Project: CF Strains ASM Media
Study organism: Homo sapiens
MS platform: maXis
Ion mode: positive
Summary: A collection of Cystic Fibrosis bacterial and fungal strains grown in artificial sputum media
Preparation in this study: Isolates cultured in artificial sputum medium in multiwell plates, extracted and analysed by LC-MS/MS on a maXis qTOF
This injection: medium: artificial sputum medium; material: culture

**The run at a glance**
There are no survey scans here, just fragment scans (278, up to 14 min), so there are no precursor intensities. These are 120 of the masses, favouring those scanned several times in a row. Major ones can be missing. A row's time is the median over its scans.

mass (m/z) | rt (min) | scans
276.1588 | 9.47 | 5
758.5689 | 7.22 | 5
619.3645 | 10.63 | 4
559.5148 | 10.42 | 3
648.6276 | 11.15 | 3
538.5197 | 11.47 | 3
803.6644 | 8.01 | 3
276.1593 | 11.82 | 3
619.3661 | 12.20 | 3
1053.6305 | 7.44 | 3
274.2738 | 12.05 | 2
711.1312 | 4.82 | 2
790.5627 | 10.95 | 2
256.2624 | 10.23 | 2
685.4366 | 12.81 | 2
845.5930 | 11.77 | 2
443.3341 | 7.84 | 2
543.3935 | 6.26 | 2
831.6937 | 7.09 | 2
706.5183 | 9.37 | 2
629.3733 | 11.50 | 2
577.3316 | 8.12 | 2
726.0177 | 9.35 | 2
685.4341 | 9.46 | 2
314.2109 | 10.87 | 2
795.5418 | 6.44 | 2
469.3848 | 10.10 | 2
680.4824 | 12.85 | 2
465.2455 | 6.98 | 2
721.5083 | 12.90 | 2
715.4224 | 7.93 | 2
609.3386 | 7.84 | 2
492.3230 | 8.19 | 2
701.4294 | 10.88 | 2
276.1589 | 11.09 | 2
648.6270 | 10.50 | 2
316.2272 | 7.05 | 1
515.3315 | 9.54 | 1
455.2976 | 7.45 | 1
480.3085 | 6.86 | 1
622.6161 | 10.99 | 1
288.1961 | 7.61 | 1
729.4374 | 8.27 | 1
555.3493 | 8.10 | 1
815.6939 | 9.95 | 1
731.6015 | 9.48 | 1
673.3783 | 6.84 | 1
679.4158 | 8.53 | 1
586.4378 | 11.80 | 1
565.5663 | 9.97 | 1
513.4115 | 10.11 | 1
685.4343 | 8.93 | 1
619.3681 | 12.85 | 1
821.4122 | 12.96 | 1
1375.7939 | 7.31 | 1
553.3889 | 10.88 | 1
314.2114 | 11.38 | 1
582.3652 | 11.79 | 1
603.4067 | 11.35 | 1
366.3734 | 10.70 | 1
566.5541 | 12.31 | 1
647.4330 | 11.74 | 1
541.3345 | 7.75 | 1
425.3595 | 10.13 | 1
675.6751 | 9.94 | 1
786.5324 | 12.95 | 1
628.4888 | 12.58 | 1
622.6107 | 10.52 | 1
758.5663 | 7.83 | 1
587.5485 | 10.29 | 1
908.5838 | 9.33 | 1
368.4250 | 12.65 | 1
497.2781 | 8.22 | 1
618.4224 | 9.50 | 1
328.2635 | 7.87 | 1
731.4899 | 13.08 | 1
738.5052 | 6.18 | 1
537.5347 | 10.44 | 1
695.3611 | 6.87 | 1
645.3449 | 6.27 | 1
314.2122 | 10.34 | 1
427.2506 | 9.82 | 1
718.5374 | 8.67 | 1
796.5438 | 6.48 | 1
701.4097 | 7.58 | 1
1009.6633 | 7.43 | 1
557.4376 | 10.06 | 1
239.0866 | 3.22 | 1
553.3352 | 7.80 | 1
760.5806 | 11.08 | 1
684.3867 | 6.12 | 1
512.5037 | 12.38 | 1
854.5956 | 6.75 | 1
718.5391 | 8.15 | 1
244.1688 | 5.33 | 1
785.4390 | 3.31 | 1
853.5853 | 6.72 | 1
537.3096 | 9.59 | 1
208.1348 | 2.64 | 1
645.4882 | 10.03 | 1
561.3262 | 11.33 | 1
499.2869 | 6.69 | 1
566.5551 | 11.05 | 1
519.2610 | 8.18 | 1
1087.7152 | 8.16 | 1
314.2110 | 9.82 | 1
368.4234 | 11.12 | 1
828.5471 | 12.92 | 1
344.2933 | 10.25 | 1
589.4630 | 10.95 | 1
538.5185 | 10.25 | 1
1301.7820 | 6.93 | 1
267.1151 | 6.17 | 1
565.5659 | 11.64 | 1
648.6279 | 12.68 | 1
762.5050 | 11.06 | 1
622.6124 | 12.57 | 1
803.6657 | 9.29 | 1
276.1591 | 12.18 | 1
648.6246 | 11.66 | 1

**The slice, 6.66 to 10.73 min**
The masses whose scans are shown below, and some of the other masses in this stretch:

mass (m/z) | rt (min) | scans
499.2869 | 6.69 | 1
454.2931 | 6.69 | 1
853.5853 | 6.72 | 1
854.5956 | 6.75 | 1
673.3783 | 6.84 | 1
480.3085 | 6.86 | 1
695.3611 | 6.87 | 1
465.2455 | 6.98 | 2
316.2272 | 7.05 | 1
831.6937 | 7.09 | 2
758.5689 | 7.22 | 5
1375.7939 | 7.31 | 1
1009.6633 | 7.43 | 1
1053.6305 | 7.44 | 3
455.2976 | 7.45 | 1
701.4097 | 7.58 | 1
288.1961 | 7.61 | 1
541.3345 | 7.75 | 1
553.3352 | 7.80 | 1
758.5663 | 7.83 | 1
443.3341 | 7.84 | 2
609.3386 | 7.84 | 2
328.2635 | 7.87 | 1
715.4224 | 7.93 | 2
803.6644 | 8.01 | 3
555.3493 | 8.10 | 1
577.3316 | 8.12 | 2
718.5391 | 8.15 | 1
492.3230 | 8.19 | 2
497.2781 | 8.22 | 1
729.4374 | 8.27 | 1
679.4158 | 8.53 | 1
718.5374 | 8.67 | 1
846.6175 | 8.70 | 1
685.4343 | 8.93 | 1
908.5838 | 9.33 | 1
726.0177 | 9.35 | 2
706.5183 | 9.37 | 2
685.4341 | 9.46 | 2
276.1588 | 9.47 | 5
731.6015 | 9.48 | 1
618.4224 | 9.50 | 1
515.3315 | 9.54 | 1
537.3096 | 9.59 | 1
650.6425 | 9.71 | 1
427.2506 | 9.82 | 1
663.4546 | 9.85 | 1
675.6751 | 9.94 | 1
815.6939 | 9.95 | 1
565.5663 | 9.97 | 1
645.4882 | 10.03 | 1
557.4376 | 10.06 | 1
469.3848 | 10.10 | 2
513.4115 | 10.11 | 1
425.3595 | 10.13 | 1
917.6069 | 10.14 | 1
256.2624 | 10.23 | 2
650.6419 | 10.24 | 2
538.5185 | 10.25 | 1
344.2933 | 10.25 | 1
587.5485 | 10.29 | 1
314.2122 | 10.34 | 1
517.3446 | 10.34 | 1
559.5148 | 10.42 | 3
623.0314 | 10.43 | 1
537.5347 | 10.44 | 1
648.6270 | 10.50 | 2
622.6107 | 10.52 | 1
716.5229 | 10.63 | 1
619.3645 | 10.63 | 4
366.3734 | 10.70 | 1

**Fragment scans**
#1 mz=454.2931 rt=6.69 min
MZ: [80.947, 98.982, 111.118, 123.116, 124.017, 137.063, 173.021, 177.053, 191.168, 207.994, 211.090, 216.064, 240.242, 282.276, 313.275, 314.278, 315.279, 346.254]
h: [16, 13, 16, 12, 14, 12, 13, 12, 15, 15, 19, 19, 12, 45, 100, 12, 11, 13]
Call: Ion formula C21H45NO7P+; adduct and structure open.
Fragment ions:
  313.275 C19H37O3+
  173.021 C3H10O6P+
  123.116 C9H15+
  111.118 C8H15+

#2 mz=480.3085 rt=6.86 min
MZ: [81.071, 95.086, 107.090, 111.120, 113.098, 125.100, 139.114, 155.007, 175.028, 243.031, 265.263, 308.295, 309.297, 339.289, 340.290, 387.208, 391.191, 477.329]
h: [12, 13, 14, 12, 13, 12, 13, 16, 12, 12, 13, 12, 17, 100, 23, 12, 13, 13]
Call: Fragments are those of a lysophosphatidylethanolamine. Mass fits LPE 18:1, C23H46NO7P, as [M+H]+. Double-bond position and branching are not determined.
Fragment ions:
  339.289 C21H39O3+
  308.295 C20H38NO+
  95.086 C7H11+
  81.071 C6H9+

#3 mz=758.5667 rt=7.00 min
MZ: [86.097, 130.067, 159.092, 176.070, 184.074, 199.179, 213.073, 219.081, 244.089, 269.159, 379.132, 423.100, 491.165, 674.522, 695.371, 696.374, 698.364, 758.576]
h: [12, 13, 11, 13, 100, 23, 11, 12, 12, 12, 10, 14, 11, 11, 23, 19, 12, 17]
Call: Fragments are those of a phosphatidylcholine. Mass fits PC 34:2, C42H80NO8P, as [M+H]+.
Fragment ions:
  758.576 precursor
  674.522 C41H73NO4P+
  219.081 C16H11O+
  184.074 C5H15NO4P+
  176.070 C10H10NO2+
  130.067 C9H8N+
  86.097 C5H12N+

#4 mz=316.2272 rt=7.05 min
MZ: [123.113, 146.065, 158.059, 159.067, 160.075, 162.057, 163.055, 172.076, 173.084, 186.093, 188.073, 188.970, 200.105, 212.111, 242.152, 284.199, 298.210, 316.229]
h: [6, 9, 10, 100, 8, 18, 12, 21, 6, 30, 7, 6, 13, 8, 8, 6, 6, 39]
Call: C20H30NO2+; most likely C20H29NO2 as [M+H]+. No structure assigned. Likely class: Quinolines and derivatives.
Fragment ions:
  316.229 precursor
  284.199 C19H26NO+ (CH4O lost)
  242.152 C16H20NO+ (C4H10O lost)
  186.093 C12H12NO+
  172.076 C11H10NO+
  163.055 C13H7+
  160.075 C10H10NO+
  158.059 C10H8NO+
Candidates for C20H29NO2 [M+H]+, with the chance of each:
  CCCCCCCCCCCc1cc(O)c2ccccc2[n+]1[O-] (in silico) (0.13)
  something else (0.87)

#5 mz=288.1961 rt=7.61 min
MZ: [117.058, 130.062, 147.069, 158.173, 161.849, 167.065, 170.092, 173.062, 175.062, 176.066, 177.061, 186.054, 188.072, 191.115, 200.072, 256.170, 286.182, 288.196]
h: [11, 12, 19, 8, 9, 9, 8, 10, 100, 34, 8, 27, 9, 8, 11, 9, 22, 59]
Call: Ion formula C18H26NO2+; adduct and structure open. Likely class: Quinolines and derivatives.
Fragment ions:
  288.196 precursor
  256.170 C17H22NO+ (CH4O lost)
  188.072 C11H10NO2+

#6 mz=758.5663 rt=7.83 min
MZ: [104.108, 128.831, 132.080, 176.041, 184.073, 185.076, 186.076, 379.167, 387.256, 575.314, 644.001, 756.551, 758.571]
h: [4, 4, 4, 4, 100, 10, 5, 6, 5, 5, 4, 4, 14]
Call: PC 34:2, C42H80NO8P, [M+H]+; phosphatidylcholine by its class-specific fragments.
Fragment ions:
  758.571 precursor
  184.073 C5H15NO4P+
  132.080 C9H10N+
  104.108 C5H14NO+

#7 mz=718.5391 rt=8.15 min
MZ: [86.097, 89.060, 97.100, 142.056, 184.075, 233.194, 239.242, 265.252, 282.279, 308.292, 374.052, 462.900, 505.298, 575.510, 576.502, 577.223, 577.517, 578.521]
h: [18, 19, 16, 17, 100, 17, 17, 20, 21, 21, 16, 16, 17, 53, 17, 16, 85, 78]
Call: Ion formula C39H77NO8P+; adduct and structure open. Likely class: Glycerophospholipids.
Fragment ions:
  577.517 C37H69O4+
  576.502 C36H66NO4+
  282.279 C18H36NO+
  265.252 C18H33O+
  97.100 C7H13+
  86.097 C5H12N+

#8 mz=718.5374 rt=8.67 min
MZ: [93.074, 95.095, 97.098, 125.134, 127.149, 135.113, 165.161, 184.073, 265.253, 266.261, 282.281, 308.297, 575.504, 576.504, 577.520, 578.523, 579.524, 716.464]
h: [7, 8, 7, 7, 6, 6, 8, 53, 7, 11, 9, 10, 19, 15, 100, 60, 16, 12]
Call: Ion formula C39H77NO8P+; adduct and structure open.
Fragment ions:
  578.523 C33H73NO4P+
  577.520 C37H69O4+
  575.504 C37H67O4+
  308.297 C20H38NO+
  282.281 C18H36NO+
  265.253 C18H33O+
  184.073 C5H15NO4P+
  127.149 C9H19+
  125.134 C9H17+

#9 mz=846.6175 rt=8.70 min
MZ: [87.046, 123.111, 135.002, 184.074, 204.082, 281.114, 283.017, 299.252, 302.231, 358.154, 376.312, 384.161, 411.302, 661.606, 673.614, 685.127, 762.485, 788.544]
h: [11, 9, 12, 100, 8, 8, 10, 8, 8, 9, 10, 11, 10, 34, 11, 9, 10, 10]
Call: [M+H]+ of PS 40:1, C46H88NO10P (rule-based lipid annotation).
Fragment ions:
  788.544 C42H79NO10P+ (C4H10 lost)
  673.614 C44H81O4+
  302.231 C16H32NO4+
  281.114 C11H22O6P+
  204.082 C15H10N+

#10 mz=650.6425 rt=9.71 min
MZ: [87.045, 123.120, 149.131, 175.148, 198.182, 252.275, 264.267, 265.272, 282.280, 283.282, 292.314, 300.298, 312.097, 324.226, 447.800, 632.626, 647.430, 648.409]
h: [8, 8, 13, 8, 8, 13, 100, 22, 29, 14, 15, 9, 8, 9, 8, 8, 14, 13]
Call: [M+H]+ of Cer 18:1;O2/24:0, C42H83NO3 (rule-based lipid annotation).
Fragment ions:
  282.280 C18H36NO+
  264.267 C18H34N+
  175.148 C13H19+
  87.045 C4H7O2+

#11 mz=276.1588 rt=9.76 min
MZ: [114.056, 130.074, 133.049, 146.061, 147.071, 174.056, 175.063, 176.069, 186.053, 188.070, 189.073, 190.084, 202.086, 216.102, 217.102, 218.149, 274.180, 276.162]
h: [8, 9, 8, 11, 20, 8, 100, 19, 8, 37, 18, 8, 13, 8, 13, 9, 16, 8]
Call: C16H22NO3+; most likely C16H21NO3 as [M+H]+. No structure assigned.
Fragment ions:
  276.162 precursor
  216.102 C13H14NO2+ (C3H8O lost)
  202.086 C12H12NO2+ (C4H10O lost)
  188.070 C11H10NO2+ (C5H12O lost)
  174.056 C10H8NO2+
  146.061 C9H8NO+
  114.056 C5H8NO2+

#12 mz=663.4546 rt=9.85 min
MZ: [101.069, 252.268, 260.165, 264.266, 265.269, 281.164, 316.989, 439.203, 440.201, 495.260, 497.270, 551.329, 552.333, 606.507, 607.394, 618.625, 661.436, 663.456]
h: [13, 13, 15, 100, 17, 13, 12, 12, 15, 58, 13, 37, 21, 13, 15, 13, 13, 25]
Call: Ion formula C42H64O4P+; adduct and structure open. A better scan would help confirm this. Some main peaks are unassigned, so the spectrum may be mixed.

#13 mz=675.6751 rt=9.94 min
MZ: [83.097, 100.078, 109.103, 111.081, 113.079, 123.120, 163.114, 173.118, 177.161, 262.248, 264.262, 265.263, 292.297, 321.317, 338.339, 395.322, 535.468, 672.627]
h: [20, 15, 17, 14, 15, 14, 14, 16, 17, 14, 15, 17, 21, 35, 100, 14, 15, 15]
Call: Ion formula C44H87N2O2+; adduct and structure open. A better scan would help confirm this. Some main peaks are unassigned, so the spectrum may be mixed.

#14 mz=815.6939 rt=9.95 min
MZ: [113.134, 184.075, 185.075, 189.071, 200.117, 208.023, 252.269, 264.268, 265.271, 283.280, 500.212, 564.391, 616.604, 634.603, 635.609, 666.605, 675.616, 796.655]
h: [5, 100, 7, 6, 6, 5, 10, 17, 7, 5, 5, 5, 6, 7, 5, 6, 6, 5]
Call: A weak lead: SM 42:1;O2, C47H95N2O6P, [M+H]+.
Fragment ions:
  616.604 C41H78NO2+
  264.268 C18H34N+
  252.269 C17H34N+
  189.071 C15H9+

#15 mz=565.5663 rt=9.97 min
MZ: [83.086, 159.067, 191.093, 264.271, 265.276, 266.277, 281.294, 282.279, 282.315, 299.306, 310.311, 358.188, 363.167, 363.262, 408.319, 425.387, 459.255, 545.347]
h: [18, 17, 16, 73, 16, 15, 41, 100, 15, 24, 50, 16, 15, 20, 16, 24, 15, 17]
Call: Ion formula probably C36H73N2O2+. A better scan would help confirm this.

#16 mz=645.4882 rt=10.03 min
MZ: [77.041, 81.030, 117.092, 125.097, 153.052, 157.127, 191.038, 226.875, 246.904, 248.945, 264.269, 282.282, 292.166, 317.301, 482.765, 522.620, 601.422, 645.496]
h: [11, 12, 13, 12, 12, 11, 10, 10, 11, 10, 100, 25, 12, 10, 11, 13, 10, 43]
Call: Small ions: 125.097 C8H13O+, 117.092 C6H13O2+.

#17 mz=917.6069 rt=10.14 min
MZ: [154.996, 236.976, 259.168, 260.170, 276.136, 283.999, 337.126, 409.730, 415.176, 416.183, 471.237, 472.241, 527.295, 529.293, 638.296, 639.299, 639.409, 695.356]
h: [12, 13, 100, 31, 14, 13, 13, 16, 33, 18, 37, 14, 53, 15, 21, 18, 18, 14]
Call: Ion formula probably C56H85O10+. A better scan would help confirm this.
Fragment ions:
  529.293 C34H41O5+
  471.237 C27H35O7+
  415.176 C23H27O7+
  337.126 C17H21O7+
  259.168 C17H23O2+
Candidates for C56H84O10 [M+H]+, with the chance of each:
  CC(C)(C)c1cc(CCC(=O)OCC(CO)(COC(=O)CCc2cc(C(C)(C)C)c(O)c(C(C)(C)C)c2)COC(=O)CCc2cc(C(C)(C)C)c(O)c(C(C)(C)C)c2)cc(C(C)(C)C)c1O (0.38)
  something else (0.62)

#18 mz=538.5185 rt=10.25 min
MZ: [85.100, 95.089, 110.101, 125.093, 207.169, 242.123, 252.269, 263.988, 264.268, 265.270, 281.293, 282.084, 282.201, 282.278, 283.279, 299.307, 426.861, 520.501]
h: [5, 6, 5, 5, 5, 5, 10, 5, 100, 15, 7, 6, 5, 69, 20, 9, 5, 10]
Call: Lipid: Cer 18:1;O2/16:0 (C34H67NO3, [M+H]+).
Fragment ions:
  282.278 C18H36NO+
  264.268 C18H34N+
  252.269 C17H34N+
  85.100 C6H13+

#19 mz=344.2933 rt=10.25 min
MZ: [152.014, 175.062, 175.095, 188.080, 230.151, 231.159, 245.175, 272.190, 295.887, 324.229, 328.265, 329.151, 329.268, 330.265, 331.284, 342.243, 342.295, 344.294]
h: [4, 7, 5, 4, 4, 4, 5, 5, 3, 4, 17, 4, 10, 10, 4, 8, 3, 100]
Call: Ion formula probably C23H38NO+. A better scan would help confirm this.

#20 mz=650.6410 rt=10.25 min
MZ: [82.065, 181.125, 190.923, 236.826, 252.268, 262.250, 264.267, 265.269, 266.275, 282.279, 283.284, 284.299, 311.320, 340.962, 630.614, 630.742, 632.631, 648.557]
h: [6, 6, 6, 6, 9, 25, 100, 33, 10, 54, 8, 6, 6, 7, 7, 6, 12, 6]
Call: Probably Cer 42:1;O2, C42H83NO3, as [M+H]+.
Fragment ions:
  632.631 C42H82NO2+ (H2O lost)
  282.279 C18H36NO+
  264.267 C18H34N+
  252.268 C17H34N+
  82.065 C5H8N+

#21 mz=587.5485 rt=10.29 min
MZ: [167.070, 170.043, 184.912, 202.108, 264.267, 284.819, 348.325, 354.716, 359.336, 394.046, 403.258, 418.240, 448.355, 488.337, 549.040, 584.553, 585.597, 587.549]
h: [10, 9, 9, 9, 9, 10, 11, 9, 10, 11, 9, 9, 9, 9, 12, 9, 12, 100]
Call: Ion formula probably C36H72N2NaO2+. This ion alone may not settle the call.

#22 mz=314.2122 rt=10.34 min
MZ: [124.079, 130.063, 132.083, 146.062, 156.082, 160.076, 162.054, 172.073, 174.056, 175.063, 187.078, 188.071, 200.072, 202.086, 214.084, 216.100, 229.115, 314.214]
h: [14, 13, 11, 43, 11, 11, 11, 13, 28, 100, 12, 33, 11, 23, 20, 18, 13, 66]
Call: C20H28NO2+; most likely C20H27NO2 as [M+H]+. No structure assigned. Likely class: Quinolines and derivatives.
Fragment ions:
  314.214 precursor
  202.086 C12H12NO2+
  188.071 C11H10NO2+
  174.056 C10H8NO2+
  162.054 C9H8NO2+
  160.076 C10H10NO+
Candidates for C20H27NO2 [M+H]+, with the chance of each:
  1-hydroxy-2-[(Z)-undec-4-enyl]quinolin-4-one, CCCCCCC=CCCCc1cc(=O)c2ccccc2n1O (0.15)
  1-methoxy-3-methyl-2-[(E)-non-2-enyl]quinolin-4-one, CCCCCCC=CCc1c(C)c(=O)c2ccccc2n1OC (0.05)
  something else (0.80)

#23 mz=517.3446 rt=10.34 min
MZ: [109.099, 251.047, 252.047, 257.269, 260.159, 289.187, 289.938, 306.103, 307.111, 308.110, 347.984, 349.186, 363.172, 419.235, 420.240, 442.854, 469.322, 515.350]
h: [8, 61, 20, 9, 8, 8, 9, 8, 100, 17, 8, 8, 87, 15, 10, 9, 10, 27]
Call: C31H50O4P+; most likely C31H49O4P as [M+H]+. No structure assigned. Likely class: Organic phosphoric acids and derivatives.
Fragment ions:
  419.235 C24H36O4P+ (C7H14 lost)
  363.172 C20H28O4P+
  307.111 C16H20O4P+
  251.047 C12H12O4P+
Candidates for C31H49O4P [M+H]+, with the chance of each:
  CC(C)OP(=O)(Oc1ccc(C(C)(C)C)cc1C(C)(C)C)Oc1ccc(C(C)(C)C)cc1C(C)(C)C (in silico) (0.14)
  CCCOP(=O)(Oc1ccc(C(C)(C)C)cc1C(C)(C)C)Oc1ccc(C(C)(C)C)cc1C(C)(C)C (in silico) (0.06)
  something else (0.80)

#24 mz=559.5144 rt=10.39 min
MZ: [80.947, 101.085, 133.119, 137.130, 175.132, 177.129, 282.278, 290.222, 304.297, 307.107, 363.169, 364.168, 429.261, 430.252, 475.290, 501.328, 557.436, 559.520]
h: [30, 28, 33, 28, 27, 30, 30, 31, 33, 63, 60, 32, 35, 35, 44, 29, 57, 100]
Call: Ion formula probably C34H68N2NaO2+. This ion alone may not settle the call.

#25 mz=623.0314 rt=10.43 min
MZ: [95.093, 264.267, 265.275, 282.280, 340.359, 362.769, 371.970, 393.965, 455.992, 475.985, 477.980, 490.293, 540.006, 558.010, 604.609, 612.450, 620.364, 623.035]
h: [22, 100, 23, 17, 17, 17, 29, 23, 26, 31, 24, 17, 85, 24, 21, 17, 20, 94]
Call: Unknown.

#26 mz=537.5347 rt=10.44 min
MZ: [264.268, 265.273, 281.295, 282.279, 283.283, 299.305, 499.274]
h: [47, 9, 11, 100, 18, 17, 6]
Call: Ion formula probably C34H69N2O2+.
Fragment ions:
  299.305 C18H39N2O+
  282.279 C18H36NO+
  281.295 C18H37N2+
  264.268 C18H34N+
Candidates for C34H68N2O2 [M+H]+, with the chance of each:
  N-[2-(hexadecanoylamino)ethyl]hexadecanamide, CCCCCCCCCCCCCCCC(=O)NCCNC(=O)CCCCCCCCCCCCCCC (0.33)
  N-(2-aminoethyl)-N-hexadecanoylhexadecanamide, CCCCCCCCCCCCCCCC(=O)N(CCN)C(=O)CCCCCCCCCCCCCCC (0.04)
  something else (0.63)

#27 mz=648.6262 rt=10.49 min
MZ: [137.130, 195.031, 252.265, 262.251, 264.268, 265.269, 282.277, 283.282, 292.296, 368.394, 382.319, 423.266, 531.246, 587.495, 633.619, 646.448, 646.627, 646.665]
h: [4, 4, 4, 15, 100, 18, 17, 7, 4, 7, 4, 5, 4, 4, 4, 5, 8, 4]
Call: The fragments point to ceramide: Cer 18:1;O2/24:1, C42H81NO3, [M+H]+.
Fragment ions:
  282.277 C18H36NO+
  264.268 C18H34N+
  262.251 C18H32N+

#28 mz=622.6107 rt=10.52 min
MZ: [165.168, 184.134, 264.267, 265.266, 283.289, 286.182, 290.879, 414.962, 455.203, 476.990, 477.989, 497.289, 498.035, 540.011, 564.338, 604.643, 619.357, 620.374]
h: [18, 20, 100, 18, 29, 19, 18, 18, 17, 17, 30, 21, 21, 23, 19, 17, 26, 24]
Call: Ion formula probably C40H80NO3+. A better scan would help confirm this.

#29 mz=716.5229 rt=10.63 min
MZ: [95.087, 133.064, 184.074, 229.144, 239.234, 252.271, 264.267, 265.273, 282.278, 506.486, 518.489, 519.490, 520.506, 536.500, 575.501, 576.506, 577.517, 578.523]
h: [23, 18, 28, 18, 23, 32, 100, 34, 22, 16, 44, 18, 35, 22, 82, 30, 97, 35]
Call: Ion formula probably C39H75NO8P+. Likely class: Glycerophospholipids.
Fragment ions:
  577.517 C37H69O4+
  575.501 C37H67O4+
  536.500 C34H66NO3+
  520.506 C34H66NO2+
  282.278 C18H36NO+
  264.267 C18H34N+
  229.144 C12H21O4+
  184.074 C5H15NO4P+
  133.064 C9H9O+

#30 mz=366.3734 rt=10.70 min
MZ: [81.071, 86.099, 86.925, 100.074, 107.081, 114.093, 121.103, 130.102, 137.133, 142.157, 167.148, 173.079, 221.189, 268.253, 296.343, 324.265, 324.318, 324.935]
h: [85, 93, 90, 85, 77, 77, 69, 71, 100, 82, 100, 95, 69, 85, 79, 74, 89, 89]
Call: Ion formula probably C24H48NO+. A better scan would help confirm this. Some main peaks are unassigned, so the spectrum may be mixed.

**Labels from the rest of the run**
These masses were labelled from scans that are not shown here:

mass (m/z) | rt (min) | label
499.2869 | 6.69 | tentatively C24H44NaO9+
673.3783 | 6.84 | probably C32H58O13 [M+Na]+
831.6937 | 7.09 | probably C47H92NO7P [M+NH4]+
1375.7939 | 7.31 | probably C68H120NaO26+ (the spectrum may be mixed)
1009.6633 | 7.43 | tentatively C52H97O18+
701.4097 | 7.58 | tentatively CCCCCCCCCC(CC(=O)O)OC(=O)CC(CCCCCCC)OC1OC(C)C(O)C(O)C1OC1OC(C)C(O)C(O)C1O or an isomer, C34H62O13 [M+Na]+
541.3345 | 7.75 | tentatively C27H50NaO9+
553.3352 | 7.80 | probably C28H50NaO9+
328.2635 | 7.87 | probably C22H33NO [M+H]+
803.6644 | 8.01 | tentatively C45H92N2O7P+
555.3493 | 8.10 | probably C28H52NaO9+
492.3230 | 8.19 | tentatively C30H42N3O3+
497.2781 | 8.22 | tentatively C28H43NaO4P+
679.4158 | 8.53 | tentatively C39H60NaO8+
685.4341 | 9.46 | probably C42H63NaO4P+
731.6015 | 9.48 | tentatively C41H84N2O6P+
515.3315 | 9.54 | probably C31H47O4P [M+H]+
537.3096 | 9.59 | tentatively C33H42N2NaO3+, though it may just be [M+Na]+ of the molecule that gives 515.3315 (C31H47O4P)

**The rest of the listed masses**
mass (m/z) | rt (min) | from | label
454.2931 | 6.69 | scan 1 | C21H45NO7P+
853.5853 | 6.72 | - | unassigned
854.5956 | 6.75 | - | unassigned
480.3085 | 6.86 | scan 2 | LPE 18:1, C23H46NO7P [M+H]+
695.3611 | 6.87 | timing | probably [M+2Na-H]+ of the molecule that gives 673.3783 (C32H58O13)
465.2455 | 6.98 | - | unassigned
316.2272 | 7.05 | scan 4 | probably C20H29NO2 [M+H]+
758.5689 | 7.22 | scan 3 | PC 34:2, C42H80NO8P [M+H]+
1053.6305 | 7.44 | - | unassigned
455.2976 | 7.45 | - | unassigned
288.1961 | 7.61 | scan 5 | C18H26NO2+
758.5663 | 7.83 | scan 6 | PC 34:2, C42H80NO8P [M+H]+
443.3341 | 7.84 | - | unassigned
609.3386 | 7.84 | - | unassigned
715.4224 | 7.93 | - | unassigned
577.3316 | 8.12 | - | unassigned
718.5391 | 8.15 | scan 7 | C39H77NO8P+
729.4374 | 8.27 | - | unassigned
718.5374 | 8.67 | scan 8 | C39H77NO8P+
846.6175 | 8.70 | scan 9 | PS 40:1, C46H88NO10P [M+H]+
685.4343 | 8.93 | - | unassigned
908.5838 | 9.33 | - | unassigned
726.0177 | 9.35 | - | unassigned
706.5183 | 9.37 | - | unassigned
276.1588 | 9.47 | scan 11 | probably C16H21NO3 [M+H]+
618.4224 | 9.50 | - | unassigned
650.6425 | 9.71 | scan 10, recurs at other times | Cer 18:1;O2/24:0, C42H83NO3 [M+H]+ (perhaps background, or a peak's tail)
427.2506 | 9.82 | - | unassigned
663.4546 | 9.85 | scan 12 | probably C42H64O4P+ (the spectrum may be mixed)
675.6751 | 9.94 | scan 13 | probably C44H87N2O2+ (the spectrum may be mixed)
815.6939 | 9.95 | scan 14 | tentatively SM 42:1;O2, C47H95N2O6P [M+H]+
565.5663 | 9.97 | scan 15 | tentatively C36H73N2O2+
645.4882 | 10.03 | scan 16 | unassigned
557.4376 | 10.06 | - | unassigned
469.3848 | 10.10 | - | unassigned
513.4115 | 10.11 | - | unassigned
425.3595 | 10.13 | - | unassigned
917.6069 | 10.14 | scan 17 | tentatively C56H85O10+
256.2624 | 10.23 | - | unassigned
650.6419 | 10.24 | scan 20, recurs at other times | likely Cer 42:1;O2, C42H83NO3 [M+H]+ (perhaps background, or a peak's tail)
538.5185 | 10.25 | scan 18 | Cer 18:1;O2/16:0, C34H67NO3 [M+H]+
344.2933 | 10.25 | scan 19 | tentatively C23H38NO+
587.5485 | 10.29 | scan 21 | tentatively C36H72N2NaO2+
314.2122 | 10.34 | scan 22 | probably C20H27NO2 [M+H]+
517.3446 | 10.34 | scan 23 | probably C31H49O4P [M+H]+
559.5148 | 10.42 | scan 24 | tentatively C34H68N2NaO2+
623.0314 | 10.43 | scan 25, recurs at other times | unassigned (perhaps background, or a peak's tail)
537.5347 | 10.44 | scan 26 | tentatively C34H69N2O2+
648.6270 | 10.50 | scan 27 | Cer 18:1;O2/24:1, C42H81NO3 [M+H]+
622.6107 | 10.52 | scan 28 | tentatively C40H80NO3+
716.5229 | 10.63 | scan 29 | tentatively C39H75NO8P+
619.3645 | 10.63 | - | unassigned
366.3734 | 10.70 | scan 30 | tentatively C24H48NO+ (the spectrum may be mixed)

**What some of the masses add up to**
- At 6.84 min, 2 masses probably come from one molecule, C32H58O13: 673.3783 [M+Na]+ and 695.3611 [M+2Na-H]+.